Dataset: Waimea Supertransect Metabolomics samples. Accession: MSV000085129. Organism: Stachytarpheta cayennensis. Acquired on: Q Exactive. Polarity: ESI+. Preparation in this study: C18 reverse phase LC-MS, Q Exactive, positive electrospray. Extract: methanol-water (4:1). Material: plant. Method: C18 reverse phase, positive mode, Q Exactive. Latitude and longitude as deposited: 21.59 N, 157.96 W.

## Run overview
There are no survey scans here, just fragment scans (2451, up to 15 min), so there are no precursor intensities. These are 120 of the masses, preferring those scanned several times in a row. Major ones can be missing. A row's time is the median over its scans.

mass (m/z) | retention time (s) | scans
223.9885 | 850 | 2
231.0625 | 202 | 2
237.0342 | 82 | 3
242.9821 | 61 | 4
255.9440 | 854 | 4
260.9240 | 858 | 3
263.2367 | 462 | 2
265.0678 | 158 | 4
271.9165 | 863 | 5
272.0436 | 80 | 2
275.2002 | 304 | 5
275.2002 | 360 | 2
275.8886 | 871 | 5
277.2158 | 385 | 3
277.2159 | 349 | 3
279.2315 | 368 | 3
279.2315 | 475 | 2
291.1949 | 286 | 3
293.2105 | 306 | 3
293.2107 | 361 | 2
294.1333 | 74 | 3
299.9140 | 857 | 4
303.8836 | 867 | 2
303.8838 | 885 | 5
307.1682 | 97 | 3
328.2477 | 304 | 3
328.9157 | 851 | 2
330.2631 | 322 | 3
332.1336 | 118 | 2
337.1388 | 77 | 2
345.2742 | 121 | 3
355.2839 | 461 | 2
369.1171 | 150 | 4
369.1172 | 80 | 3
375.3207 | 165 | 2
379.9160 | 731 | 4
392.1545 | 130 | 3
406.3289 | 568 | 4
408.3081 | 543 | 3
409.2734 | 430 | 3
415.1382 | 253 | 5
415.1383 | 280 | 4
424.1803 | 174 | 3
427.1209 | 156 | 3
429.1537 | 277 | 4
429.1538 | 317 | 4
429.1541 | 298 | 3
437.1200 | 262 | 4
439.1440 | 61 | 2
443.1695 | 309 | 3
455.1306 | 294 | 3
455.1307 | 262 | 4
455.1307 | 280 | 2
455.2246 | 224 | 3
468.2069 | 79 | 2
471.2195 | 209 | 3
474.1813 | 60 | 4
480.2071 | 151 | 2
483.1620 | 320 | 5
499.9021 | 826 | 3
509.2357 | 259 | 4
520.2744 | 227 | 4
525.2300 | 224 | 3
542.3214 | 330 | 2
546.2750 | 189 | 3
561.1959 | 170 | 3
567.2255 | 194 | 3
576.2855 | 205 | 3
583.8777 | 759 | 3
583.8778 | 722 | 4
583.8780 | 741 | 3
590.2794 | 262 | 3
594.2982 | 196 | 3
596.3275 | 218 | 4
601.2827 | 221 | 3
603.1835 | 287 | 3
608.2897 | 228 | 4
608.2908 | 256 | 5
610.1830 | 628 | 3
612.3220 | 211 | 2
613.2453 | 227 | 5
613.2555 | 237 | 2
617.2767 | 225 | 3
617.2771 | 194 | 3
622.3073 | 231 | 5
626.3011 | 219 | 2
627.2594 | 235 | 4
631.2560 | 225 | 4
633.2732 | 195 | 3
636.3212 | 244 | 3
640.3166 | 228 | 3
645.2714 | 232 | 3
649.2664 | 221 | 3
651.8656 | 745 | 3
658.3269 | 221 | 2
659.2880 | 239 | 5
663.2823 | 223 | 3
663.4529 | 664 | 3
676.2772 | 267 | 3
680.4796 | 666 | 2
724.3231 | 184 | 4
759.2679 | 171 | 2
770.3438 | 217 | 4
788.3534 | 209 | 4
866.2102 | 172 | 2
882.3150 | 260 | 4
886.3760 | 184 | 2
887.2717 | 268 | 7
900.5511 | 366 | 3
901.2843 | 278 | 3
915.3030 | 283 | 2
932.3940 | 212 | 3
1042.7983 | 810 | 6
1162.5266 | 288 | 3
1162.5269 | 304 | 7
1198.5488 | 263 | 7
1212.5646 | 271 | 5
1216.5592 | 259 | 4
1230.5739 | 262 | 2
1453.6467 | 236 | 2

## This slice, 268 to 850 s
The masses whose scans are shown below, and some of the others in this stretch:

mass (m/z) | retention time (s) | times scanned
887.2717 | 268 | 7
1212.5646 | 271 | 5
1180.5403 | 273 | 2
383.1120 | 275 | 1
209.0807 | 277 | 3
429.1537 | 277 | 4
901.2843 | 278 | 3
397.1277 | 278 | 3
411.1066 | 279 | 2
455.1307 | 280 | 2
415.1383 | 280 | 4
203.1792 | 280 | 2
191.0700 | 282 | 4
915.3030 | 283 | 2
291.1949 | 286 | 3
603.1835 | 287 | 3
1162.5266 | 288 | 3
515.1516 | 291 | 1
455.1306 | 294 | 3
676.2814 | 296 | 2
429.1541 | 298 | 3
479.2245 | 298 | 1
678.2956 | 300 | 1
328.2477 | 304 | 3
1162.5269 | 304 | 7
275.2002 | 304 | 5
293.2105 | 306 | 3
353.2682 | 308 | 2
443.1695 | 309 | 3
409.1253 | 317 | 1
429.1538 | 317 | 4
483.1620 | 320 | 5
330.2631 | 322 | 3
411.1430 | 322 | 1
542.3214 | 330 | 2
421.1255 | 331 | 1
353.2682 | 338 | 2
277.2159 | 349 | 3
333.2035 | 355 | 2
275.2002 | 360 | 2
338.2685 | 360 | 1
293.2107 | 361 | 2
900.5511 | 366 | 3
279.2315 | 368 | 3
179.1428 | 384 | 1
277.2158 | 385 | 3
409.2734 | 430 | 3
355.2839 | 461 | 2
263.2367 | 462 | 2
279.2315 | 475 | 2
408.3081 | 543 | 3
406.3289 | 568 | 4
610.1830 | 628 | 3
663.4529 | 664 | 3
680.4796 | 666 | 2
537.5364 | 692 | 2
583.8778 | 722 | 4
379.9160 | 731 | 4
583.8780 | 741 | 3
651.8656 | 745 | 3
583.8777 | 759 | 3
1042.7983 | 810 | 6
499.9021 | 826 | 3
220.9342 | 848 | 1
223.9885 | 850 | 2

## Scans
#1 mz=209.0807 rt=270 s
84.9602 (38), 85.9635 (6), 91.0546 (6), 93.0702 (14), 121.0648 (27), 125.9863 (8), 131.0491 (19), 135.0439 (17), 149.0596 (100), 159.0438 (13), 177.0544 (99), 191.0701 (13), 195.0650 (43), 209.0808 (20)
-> The ion is C11H13O4+.
Peak formulas, by exact mass:
  209.0808 precursor
  195.0650 C10H11O4+ (loss of CH2)
  191.0701 C11H11O3+ (loss of H2O)
  177.0544 C10H9O3+ (loss of CH4O)
  159.0438 C10H7O2+
  149.0596 C9H9O2+ (loss of C2H4O2)
  135.0439 C8H7O2+ (loss of C3H6O2)
  131.0491 C9H7O+ (loss of C2H6O3)
  121.0648 C8H9O+ (loss of C3H4O3)
  93.0702 C7H9+
  91.0546 C7H7+

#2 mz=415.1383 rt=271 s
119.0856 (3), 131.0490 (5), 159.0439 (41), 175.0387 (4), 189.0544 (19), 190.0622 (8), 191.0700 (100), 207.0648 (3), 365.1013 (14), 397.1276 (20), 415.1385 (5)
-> The ion is C22H23O8+.
Peak formulas, by exact mass:
  415.1385 precursor
  397.1276 C22H21O7+ (loss of H2O)
  365.1013 C21H17O6+
  191.0700 C11H11O3+
  189.0544 C11H9O3+
  175.0387 C10H7O3+
  159.0439 C10H7O2+
  131.0490 C9H7O+

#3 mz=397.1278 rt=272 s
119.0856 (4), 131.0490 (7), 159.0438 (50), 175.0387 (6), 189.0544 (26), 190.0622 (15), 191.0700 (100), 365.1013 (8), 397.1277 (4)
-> The ion is C22H21O7+.
Peak formulas, by exact mass:
  397.1277 precursor
  365.1013 C21H17O6+ (loss of CH4O)
  191.0700 C11H11O3+
  190.0622 C11H10O3+•
  189.0544 C11H9O3+
  175.0387 C10H7O3+
  159.0438 C10H7O2+
  131.0490 C9H7O+
  119.0856 C9H11+

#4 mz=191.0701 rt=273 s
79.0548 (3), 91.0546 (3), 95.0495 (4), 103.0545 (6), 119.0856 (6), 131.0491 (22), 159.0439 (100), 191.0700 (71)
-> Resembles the [M+H-H2O]+ spectrum of Sinapyl alcohol (COc1cc(C=CCO)cc(OC)c1O, m/z 193.0859); the precursor differs by -H2. Ion formula C11H11O3+. Treat the relationship as a lead only.
Peak formulas, by exact mass:
  191.0700 precursor
  159.0439 C10H7O2+ (loss of CH4O)
  131.0491 C9H7O+ (loss of C2H4O2)
  119.0856 C9H11+ (loss of C2O3)
  103.0545 C8H7+ (loss of C3H4O3)
  95.0495 C6H7O+ (loss of C5H4O2)
  91.0546 C7H7+
  79.0548 C6H7+

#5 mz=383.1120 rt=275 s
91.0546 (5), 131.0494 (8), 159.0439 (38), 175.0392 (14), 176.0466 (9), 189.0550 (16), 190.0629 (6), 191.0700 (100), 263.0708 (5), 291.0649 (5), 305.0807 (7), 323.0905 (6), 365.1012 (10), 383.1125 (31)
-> The ion is C21H19O7+.
Peak formulas, by exact mass:
  383.1125 precursor
  365.1012 C21H17O6+ (loss of H2O)
  305.0807 C19H13O4+ (loss of C2H6O3)
  291.0649 C18H11O4+ (loss of C3H8O3)
  263.0708 C17H11O3+
  191.0700 C11H11O3+
  189.0550 C11H9O3+
  175.0392 C10H7O3+
  159.0439 C10H7O2+
  131.0494 C9H7O+
  91.0546 C7H7+

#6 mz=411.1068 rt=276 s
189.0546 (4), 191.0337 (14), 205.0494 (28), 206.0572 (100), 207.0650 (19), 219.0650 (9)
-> Ion formula probably C22H19O8+.
Peak formulas, by exact mass:
  219.0650 C12H11O4+
  207.0650 C11H11O4+
  206.0572 C11H10O4+•
  205.0494 C11H9O4+
  191.0337 C10H7O4+
  189.0546 C11H9O3+

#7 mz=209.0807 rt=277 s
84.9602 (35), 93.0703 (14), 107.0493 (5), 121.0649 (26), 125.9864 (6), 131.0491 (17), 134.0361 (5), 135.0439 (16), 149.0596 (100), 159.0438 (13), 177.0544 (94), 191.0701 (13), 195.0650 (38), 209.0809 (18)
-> The ion is C11H13O4+.
Peak formulas, by exact mass:
  209.0809 precursor
  195.0650 C10H11O4+ (loss of CH2)
  191.0701 C11H11O3+ (loss of H2O)
  177.0544 C10H9O3+ (loss of CH4O)
  159.0438 C10H7O2+
  149.0596 C9H9O2+ (loss of C2H4O2)
  135.0439 C8H7O2+ (loss of C3H6O2)
  131.0491 C9H7O+ (loss of C2H6O3)
  121.0649 C8H9O+ (loss of C3H4O3)
  107.0493 C7H7O+
  93.0703 C7H9+

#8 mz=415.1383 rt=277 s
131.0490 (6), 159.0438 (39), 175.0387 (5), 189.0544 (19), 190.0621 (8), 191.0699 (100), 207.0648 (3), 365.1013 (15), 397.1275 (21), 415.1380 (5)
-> The ion is C22H23O8+.
Peak formulas, by exact mass:
  415.1380 precursor
  397.1275 C22H21O7+ (loss of H2O)
  365.1013 C21H17O6+
  191.0699 C11H11O3+
  189.0544 C11H9O3+
  175.0387 C10H7O3+
  159.0438 C10H7O2+
  131.0490 C9H7O+

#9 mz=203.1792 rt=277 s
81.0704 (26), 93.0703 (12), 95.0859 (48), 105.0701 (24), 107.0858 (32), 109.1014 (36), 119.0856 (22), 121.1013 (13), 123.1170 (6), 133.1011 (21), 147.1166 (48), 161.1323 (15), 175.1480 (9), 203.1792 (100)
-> The ion is C15H23+.
Peak formulas, by exact mass:
  203.1792 precursor
  175.1480 C13H19+ (loss of C2H4)
  161.1323 C12H17+ (loss of C3H6)
  147.1166 C11H15+ (loss of C4H8)
  133.1011 C10H13+ (loss of C5H10)
  123.1170 C9H15+ (loss of C6H8)
  121.1013 C9H13+ (loss of C6H10)
  119.0856 C9H11+ (loss of C6H12)
  109.1014 C8H13+ (loss of C7H10)
  107.0858 C8H11+ (loss of C7H12)
  105.0701 C8H9+ (loss of C7H14)
  95.0859 C7H11+
  93.0703 C7H9+
  81.0704 C6H9+

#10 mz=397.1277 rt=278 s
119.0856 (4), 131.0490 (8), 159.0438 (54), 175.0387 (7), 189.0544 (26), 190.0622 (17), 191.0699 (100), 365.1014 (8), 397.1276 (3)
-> The ion is C22H21O7+.
Peak formulas, by exact mass:
  397.1276 precursor
  365.1014 C21H17O6+ (loss of CH4O)
  191.0699 C11H11O3+
  190.0622 C11H10O3+•
  189.0544 C11H9O3+
  175.0387 C10H7O3+
  159.0438 C10H7O2+
  131.0490 C9H7O+

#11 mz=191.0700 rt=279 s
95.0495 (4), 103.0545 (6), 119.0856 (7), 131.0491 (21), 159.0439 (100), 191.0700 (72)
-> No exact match. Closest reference: Sinapyl alcohol, COc1cc(C=CCO)cc(OC)c1O ([M+H-H2O]+ 193.0859), shifted by -2.0157 (-H2). That gives C11H11O3+. The formula is firmer than the structure.
Peak formulas, by exact mass:
  191.0700 precursor
  159.0439 C10H7O2+ (loss of CH4O)
  131.0491 C9H7O+ (loss of C2H4O2)
  119.0856 C9H11+ (loss of C2O3)
  103.0545 C8H7+ (loss of C3H4O3)
  95.0495 C6H7O+ (loss of C5H4O2)

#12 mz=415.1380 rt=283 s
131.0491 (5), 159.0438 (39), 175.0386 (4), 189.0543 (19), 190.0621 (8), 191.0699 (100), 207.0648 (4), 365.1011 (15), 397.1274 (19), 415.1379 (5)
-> The ion is C22H23O8+.
Peak formulas, by exact mass:
  415.1379 precursor
  397.1274 C22H21O7+ (loss of H2O)
  365.1011 C21H17O6+
  191.0699 C11H11O3+
  189.0543 C11H9O3+
  175.0386 C10H7O3+
  159.0438 C10H7O2+
  131.0491 C9H7O+

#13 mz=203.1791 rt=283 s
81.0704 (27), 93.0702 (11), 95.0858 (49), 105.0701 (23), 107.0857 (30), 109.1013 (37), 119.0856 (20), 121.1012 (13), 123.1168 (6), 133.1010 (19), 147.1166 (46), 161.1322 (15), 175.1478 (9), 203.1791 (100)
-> The ion is C15H23+.
Peak formulas, by exact mass:
  203.1791 precursor
  175.1478 C13H19+ (loss of C2H4)
  161.1322 C12H17+ (loss of C3H6)
  147.1166 C11H15+ (loss of C4H8)
  133.1010 C10H13+ (loss of C5H10)
  123.1168 C9H15+ (loss of C6H8)
  121.1012 C9H13+ (loss of C6H10)
  119.0856 C9H11+ (loss of C6H12)
  109.1013 C8H13+ (loss of C7H10)
  107.0857 C8H11+ (loss of C7H12)
  105.0701 C8H9+ (loss of C7H14)
  95.0858 C7H11+
  93.0702 C7H9+
  81.0704 C6H9+

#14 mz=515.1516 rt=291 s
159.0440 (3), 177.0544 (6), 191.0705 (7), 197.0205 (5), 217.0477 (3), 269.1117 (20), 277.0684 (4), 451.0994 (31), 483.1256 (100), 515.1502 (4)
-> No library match. No confident formula. Precursor loses CH4O to 483.1256.

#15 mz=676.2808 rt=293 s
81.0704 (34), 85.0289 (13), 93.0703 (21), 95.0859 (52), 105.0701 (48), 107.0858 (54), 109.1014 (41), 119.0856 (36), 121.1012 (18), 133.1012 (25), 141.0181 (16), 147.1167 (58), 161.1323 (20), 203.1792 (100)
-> C30H46NO16+; most likely C30H42O16 as [M+NH4]+. No structure assigned.
Peak formulas, by exact mass:
  203.1792 C15H23+
  161.1323 C12H17+
  147.1167 C11H15+
  141.0181 C6H5O4+
  133.1012 C10H13+
  121.1012 C9H13+
  119.0856 C9H11+
  109.1014 C8H13+
  107.0858 C8H11+
  105.0701 C8H9+
  95.0859 C7H11+
  93.0703 C7H9+
  85.0289 C4H5O2+
  81.0704 C6H9+

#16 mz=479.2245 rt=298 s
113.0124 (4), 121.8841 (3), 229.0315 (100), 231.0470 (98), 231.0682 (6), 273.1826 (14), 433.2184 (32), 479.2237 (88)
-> C23H36NaO9+; most likely C23H36O9 as [M+Na]+. No structure assigned.
Peak formulas, by exact mass:
  479.2237 precursor
  273.1826 C16H26NaO2+
  231.0470 C7H12NaO7+
  229.0315 C7H10NaO7+

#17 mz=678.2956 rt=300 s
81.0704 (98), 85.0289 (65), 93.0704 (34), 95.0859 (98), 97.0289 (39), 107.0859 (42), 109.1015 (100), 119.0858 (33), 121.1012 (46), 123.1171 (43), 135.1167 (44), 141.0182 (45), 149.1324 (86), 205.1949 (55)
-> C30H48NO16+; most likely C30H44O16 as [M+NH4]+. No structure assigned.
Peak formulas, by exact mass:
  205.1949 C15H25+
  149.1324 C11H17+
  141.0182 C6H5O4+
  135.1167 C10H15+
  123.1171 C9H15+
  121.1012 C9H13+
  119.0858 C9H11+
  109.1015 C8H13+
  107.0859 C8H11+
  97.0289 C5H5O2+
  95.0859 C7H11+
  93.0704 C7H9+
  85.0289 C4H5O2+
  81.0704 C6H9+

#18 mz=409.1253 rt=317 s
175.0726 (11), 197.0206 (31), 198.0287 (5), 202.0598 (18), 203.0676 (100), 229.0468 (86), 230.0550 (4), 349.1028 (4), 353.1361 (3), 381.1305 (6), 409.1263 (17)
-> C21H22NaO7+; most likely C21H22O7 as [M+Na]+. No structure assigned.
Peak formulas, by exact mass:
  409.1263 precursor
  381.1305 C20H22NaO6+ (loss of CO)
  229.0468 C11H10NaO4+
  203.0676 C10H12NaO3+
  202.0598 C10H11NaO3+•
  197.0206 C10H6NaO3+
  175.0726 C9H12NaO2+

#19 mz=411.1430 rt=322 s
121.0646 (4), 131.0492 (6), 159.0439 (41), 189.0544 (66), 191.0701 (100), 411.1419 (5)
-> The ion is C23H23O7+. Another ion of the same compound would help confirm this.
Peak formulas, by exact mass:
  411.1419 precursor
  191.0701 C11H11O3+
  189.0544 C11H9O3+
  159.0439 C10H7O2+
  131.0492 C9H7O+

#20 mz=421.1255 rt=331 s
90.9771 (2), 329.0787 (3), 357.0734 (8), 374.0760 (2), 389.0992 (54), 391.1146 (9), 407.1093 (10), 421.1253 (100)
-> C22H22NaO7+; most likely C22H22O7 as [M+Na]+. No structure assigned.
Peak formulas, by exact mass:
  421.1253 precursor
  407.1093 C21H20NaO7+ (loss of CH2)
  391.1146 C21H20NaO6+ (loss of CH2O)
  389.0992 C21H18NaO6+ (loss of CH4O)
  329.0787 C19H14NaO4+ (loss of C3H8O3)

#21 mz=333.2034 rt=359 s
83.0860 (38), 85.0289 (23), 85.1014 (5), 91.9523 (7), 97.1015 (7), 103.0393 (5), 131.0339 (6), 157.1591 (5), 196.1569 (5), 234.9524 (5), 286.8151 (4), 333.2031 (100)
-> The ion is C18H30NaO4+. Another ion of the same compound would help confirm this.
Peak formulas, by exact mass:
  333.2031 precursor
  157.1591 C10H21O+
  131.0339 C5H7O4+
  103.0393 C4H7O3+
  97.1015 C7H13+
  85.1014 C6H13+
  85.0289 C4H5O2+
  83.0860 C6H11+

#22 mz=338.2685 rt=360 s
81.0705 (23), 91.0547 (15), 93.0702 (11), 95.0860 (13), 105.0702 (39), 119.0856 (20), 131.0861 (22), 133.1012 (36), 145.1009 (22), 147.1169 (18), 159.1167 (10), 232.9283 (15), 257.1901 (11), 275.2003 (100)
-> The ion is C20H36NO3+.
Peak formulas, by exact mass:
  275.2003 C18H27O2+
  257.1901 C18H25O+
  159.1167 C12H15+
  147.1169 C11H15+
  145.1009 C11H13+
  133.1012 C10H13+
  131.0861 C10H11+
  119.0856 C9H11+
  105.0702 C8H9+
  95.0860 C7H11+
  93.0702 C7H9+
  91.0547 C7H7+
  81.0705 C6H9+

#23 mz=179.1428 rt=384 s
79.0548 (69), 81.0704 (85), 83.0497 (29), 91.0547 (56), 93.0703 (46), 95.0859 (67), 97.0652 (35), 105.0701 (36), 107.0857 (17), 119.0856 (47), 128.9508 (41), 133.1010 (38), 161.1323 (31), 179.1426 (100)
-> The ion is C12H19O+.
Peak formulas, by exact mass:
  179.1426 precursor
  161.1323 C12H17+ (loss of H2O)
  133.1010 C10H13+ (loss of C2H6O)
  119.0856 C9H11+ (loss of C3H8O)
  107.0857 C8H11+ (loss of C4H8O)
  105.0701 C8H9+ (loss of C4H10O)
  97.0652 C6H9O+ (loss of C6H10)
  95.0859 C7H11+ (loss of C5H8O)
  93.0703 C7H9+ (loss of C5H10O)
  91.0547 C7H7+ (loss of C5H12O)
  83.0497 C5H7O+ (loss of C7H12)
  81.0704 C6H9+ (loss of C6H10O)
  79.0548 C6H7+

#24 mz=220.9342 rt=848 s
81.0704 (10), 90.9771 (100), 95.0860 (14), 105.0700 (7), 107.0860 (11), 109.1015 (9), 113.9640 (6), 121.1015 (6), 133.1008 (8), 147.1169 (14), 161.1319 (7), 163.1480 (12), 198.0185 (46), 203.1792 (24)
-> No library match. No confident formula.

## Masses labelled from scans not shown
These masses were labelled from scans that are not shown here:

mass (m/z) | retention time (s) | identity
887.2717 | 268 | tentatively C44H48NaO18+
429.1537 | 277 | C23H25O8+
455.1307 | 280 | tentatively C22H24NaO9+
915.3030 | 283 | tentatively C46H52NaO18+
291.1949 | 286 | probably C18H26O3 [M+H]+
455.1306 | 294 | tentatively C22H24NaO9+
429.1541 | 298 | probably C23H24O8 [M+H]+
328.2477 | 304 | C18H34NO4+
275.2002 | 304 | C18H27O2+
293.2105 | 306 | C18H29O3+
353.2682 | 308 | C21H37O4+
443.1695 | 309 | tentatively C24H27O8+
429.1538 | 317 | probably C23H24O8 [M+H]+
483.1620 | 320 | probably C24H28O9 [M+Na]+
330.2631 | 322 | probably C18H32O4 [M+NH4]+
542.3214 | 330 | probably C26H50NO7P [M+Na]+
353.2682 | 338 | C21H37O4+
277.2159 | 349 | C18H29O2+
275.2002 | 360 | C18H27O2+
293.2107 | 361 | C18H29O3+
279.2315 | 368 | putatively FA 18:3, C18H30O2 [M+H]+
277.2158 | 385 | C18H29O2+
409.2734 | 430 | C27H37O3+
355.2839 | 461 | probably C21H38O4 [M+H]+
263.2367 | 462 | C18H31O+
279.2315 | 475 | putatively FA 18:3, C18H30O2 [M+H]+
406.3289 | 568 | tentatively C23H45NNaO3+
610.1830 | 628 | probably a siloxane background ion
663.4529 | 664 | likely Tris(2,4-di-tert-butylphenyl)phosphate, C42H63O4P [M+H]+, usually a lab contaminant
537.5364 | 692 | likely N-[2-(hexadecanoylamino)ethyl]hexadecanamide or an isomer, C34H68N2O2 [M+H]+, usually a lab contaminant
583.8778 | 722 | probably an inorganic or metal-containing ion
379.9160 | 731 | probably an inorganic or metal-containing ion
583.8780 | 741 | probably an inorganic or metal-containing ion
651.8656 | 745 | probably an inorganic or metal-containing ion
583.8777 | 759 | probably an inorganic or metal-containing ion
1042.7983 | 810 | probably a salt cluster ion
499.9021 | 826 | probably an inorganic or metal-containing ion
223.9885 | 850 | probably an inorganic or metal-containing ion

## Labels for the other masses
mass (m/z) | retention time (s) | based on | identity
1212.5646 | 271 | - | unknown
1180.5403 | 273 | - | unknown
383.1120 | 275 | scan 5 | C21H19O7+
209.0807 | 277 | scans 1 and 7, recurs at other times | C11H13O4+ (perhaps background, or a peak's tail)
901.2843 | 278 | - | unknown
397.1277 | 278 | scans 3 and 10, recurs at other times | C22H21O7+ (perhaps background, or a peak's tail)
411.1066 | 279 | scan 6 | tentatively C22H19O8+
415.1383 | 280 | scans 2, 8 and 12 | C22H23O8+
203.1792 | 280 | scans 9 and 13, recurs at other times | C15H23+ (perhaps background, or a peak's tail)
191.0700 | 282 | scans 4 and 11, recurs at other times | C11H11O3+ (perhaps background, or a peak's tail)
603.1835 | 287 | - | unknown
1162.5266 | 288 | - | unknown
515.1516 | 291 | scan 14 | unknown
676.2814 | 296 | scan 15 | probably C30H42O16 [M+NH4]+
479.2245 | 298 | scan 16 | probably C23H36O9 [M+Na]+
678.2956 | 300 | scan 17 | probably C30H44O16 [M+NH4]+
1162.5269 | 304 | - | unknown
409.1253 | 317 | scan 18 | probably C21H22O7 [M+Na]+
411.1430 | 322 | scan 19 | probably C23H23O7+
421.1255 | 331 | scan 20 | probably C22H22O7 [M+Na]+
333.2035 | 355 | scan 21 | probably C18H30NaO4+
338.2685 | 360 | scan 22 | C20H36NO3+
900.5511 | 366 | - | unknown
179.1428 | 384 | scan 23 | C12H19O+
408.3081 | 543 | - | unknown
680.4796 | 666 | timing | probably [M+NH4]+ of the molecule that gives 663.4529 (likely Tris(2,4-di-tert-butylphenyl)phosphate), usually a lab contaminant
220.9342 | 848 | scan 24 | unknown

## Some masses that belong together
- At 664 s, 2 masses probably come from one molecule, likely Tris(2,4-di-tert-butylphenyl)phosphate (C42H63O4P), usually a lab contaminant: 663.4529 [M+H]+ and 680.4796 [M+NH4]+.